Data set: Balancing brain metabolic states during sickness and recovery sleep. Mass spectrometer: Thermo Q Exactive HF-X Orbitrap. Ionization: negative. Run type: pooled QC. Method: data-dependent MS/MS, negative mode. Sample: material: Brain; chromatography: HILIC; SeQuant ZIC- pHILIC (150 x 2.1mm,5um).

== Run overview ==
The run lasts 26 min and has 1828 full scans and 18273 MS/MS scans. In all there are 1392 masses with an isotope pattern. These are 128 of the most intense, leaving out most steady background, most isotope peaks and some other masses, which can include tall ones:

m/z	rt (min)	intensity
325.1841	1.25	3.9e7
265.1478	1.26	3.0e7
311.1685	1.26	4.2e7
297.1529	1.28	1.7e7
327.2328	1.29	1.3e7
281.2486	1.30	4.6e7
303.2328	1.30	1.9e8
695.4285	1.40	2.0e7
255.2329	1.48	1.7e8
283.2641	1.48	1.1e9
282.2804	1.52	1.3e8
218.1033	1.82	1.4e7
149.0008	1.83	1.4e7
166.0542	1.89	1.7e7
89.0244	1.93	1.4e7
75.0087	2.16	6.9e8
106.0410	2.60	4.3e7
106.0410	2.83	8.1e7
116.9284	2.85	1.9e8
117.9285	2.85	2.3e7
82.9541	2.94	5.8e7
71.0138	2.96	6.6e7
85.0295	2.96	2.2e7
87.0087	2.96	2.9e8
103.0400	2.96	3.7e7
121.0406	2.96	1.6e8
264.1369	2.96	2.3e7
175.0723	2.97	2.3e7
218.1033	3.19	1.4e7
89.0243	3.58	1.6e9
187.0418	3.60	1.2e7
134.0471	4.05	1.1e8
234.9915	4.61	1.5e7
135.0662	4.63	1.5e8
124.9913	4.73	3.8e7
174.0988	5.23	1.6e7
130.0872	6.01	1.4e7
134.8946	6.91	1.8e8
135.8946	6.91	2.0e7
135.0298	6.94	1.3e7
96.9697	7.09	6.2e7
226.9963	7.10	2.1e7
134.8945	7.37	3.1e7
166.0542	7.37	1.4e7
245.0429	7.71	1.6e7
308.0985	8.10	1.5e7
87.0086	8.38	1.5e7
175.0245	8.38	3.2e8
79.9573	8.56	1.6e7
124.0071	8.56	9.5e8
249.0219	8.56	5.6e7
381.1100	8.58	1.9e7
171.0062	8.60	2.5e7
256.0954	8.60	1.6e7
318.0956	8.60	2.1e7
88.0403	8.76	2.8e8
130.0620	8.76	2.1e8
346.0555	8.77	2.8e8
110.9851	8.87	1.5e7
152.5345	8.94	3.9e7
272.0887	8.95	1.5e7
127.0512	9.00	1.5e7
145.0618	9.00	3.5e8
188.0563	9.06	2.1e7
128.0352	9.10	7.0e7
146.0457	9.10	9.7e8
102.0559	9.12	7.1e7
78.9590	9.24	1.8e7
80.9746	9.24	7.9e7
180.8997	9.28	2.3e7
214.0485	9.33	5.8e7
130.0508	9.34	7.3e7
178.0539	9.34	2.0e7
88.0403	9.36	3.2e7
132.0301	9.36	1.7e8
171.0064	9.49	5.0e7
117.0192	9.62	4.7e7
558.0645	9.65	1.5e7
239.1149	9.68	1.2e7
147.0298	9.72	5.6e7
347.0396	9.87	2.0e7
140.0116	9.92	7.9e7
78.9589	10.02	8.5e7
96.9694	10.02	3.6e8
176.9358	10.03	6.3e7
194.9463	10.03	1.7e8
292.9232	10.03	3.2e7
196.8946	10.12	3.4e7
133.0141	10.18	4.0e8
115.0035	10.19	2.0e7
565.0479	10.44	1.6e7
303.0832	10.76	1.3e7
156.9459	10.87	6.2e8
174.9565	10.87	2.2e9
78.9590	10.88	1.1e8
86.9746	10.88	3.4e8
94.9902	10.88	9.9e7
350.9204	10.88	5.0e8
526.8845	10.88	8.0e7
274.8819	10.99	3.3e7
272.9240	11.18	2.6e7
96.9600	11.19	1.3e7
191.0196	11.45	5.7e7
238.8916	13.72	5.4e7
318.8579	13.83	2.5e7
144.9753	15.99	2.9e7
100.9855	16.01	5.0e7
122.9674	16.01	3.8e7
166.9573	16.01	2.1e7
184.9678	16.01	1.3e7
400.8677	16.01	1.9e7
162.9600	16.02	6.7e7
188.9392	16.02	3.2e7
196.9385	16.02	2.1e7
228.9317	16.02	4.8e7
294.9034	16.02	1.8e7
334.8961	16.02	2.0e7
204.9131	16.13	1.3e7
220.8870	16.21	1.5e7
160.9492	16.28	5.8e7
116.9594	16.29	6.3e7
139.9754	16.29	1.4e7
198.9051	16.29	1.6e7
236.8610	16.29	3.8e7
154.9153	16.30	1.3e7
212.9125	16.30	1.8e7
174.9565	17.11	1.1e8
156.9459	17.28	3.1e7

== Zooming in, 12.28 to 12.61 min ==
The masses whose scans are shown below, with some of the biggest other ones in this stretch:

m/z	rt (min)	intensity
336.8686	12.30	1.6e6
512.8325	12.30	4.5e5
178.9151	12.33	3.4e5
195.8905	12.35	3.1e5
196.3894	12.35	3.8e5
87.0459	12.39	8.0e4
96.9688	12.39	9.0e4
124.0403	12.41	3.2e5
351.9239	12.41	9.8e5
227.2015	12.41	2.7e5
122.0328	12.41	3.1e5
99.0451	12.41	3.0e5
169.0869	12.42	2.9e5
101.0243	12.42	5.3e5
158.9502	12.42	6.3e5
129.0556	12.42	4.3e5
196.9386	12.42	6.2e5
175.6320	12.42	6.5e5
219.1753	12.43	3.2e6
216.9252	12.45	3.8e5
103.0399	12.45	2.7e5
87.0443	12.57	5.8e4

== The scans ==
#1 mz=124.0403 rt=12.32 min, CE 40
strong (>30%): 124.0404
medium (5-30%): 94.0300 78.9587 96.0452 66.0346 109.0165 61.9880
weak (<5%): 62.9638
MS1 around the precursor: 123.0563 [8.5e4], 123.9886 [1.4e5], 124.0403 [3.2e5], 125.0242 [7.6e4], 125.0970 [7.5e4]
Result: Composition C6H6NO2-; not identified further.
Fragment ions:
- 124.0404 C6H6NO2- precursor
- 109.0165 C5H3NO2-•
- 96.0452 C5H6NO- (CO lost)
- 94.0300 C5H4NO- (CH2O lost)
- 66.0346 C4H4N- (C2H2O2 lost)

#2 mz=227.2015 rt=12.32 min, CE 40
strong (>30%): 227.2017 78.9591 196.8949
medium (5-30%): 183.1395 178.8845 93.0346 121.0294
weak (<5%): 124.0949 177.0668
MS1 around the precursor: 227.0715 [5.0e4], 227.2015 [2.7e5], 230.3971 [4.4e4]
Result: Best ion formula, uncertain: C14H27O2-.

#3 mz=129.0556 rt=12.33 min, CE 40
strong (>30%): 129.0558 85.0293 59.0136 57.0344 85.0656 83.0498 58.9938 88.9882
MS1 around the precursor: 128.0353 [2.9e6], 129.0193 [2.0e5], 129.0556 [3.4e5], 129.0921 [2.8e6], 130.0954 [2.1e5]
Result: Composition C6H9O3-; not identified further.
Fragment ions:
- 129.0558 C6H9O3- precursor
- 85.0656 C5H9O- (CO2 lost)
- 85.0293 C4H5O2- (C2H4O lost)
- 83.0498 C5H7O- (CH2O2 lost)
- 59.0136 C2H3O2- (C4H6O lost)
- 57.0344 C3H5O- (C3H4O2 lost)

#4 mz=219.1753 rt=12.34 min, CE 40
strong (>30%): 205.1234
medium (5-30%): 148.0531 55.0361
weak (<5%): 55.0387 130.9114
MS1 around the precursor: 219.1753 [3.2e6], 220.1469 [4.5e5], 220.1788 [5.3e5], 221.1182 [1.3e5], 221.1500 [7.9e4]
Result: Best ion formula, uncertain: C15H23O-. Much of the strong signal is not assigned to this ion.

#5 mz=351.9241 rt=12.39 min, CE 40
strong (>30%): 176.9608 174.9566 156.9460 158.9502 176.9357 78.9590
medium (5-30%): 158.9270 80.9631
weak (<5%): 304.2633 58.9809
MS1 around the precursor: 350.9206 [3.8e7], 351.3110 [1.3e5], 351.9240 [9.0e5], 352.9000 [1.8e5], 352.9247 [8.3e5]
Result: Likely inorganic or metal-containing ion.

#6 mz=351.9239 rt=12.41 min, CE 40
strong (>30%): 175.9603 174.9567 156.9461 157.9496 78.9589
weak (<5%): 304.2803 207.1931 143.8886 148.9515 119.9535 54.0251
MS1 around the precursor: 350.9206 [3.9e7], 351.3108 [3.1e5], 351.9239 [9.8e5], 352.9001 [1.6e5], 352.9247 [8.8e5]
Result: Likely inorganic or metal-containing ion.

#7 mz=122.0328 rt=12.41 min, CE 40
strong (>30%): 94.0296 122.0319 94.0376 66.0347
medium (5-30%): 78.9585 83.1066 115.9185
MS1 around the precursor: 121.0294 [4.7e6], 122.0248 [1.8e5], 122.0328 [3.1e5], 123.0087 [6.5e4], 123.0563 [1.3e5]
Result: Mass differences fit CO to 94.0376.

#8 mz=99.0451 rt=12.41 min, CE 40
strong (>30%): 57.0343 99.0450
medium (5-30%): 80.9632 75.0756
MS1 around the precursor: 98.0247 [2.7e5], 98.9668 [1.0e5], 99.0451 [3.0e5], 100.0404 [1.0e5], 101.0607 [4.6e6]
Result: C5H7O2-; most likely C5H8O2 as [M-H]-. No structure assigned.
Ranked candidates for C5H8O2 [M-H]-:
- 4-hydroxy-3-penten-2-one, CC(=O)C=C(C)O 19%
- Acetylacetone, CC(=O)CC(C)=O 10%
- none of these 71%
Fragment ions:
- 99.0450 C5H7O2- precursor
- 57.0343 C3H5O- (C2H2O lost)

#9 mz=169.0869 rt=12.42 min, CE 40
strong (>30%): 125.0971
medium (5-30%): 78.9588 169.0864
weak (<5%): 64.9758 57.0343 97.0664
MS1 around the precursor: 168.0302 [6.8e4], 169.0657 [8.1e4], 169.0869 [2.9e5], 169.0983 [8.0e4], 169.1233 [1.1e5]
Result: C9H13O3-; most likely C9H14O3 as [M-H]-. No structure assigned.
Fragment ions:
- 169.0864 C9H13O3- precursor
- 125.0971 C8H13O- (CO2 lost)

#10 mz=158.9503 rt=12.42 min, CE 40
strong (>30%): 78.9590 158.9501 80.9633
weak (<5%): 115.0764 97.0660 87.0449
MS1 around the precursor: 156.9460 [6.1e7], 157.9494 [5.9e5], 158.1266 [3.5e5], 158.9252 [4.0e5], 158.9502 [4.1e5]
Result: Likely inorganic or metal-containing ion. The spectrum may be mixed.

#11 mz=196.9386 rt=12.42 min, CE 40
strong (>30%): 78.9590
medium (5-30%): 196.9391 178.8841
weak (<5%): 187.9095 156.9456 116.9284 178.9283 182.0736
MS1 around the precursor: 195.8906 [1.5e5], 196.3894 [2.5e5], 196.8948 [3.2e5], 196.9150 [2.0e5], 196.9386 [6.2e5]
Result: [M+Na-2H]- of CH6O6P2, probably Medronic acid, O=P(O)(O)CP(=O)(O)O. Another ion of the same compound would help confirm this.
Fragment ions:
- 196.9391 CH4NaO6P2- precursor
- 78.9590 O3P- metaphosphate

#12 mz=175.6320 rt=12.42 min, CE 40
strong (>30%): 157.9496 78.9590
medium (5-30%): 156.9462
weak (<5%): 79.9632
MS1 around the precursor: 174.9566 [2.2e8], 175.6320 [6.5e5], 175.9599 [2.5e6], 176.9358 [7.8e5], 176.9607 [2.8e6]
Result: Likely inorganic or metal-containing ion. The spectrum may be mixed.

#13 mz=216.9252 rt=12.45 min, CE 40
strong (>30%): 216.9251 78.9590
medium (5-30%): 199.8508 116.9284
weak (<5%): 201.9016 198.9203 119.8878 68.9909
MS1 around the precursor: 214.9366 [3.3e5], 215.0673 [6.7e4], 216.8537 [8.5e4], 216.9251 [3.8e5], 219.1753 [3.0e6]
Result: Likely inorganic or metal-containing ion.

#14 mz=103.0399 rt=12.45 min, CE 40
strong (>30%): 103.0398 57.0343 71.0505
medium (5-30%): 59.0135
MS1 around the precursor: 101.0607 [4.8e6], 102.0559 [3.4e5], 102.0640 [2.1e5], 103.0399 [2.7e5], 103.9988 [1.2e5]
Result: Composition C4H7O3-; not identified further.
Fragment ions:
- 103.0398 C4H7O3- precursor
- 59.0135 C2H3O2- (C2H4O lost)
- 57.0343 C3H5O- (CH2O2 lost)

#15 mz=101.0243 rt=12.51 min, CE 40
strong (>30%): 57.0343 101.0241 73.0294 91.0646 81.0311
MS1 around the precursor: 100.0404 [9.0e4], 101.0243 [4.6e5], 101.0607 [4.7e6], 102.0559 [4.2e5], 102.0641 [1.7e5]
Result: Composition C4H5O3-; not identified further.
Fragment ions:
- 101.0241 C4H5O3- precursor
- 73.0294 C3H5O2- (CO lost)
- 57.0343 C3H5O- (CO2 lost)

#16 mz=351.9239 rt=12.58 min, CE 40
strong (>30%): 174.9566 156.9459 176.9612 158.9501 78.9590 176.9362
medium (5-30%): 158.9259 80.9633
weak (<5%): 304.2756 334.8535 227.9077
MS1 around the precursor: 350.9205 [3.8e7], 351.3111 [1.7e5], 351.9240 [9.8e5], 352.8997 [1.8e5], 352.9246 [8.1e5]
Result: Likely inorganic or metal-containing ion.

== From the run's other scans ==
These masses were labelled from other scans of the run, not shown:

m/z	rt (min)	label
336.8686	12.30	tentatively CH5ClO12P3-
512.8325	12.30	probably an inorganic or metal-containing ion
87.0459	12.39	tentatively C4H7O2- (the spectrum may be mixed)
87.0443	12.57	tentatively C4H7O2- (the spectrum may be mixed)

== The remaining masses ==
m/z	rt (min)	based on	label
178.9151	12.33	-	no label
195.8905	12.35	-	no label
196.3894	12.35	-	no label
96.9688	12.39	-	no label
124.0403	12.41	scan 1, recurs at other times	C6H6NO2- (perhaps background, or a peak's tail)
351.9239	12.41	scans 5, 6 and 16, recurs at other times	probably an inorganic or metal-containing ion (perhaps background, or a peak's tail)
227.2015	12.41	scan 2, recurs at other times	tentatively C14H27O2- (perhaps background, or a peak's tail)
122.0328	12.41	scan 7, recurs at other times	no label (perhaps background, or a peak's tail)
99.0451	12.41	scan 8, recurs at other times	probably C5H8O2 [M-H]- (perhaps background, or a peak's tail)
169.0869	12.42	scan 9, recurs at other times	probably C9H14O3 [M-H]- (perhaps background, or a peak's tail)
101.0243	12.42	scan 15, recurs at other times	C4H5O3- (perhaps background, or a peak's tail)
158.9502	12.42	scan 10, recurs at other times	probably an inorganic or metal-containing ion (perhaps background, or a peak's tail)
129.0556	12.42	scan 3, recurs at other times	C6H9O3- (perhaps background, or a peak's tail)
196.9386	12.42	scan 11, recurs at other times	likely Medronic acid, CH6O6P2 [M+Na-2H]- (perhaps background, or a peak's tail)
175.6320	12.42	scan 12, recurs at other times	probably an inorganic or metal-containing ion (perhaps background, or a peak's tail)
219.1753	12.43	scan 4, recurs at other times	tentatively C15H23O- (the spectrum may be mixed) (perhaps background, or a peak's tail)
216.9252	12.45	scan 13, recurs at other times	probably an inorganic or metal-containing ion (perhaps background, or a peak's tail)
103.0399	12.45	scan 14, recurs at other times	C4H7O3- (perhaps background, or a peak's tail)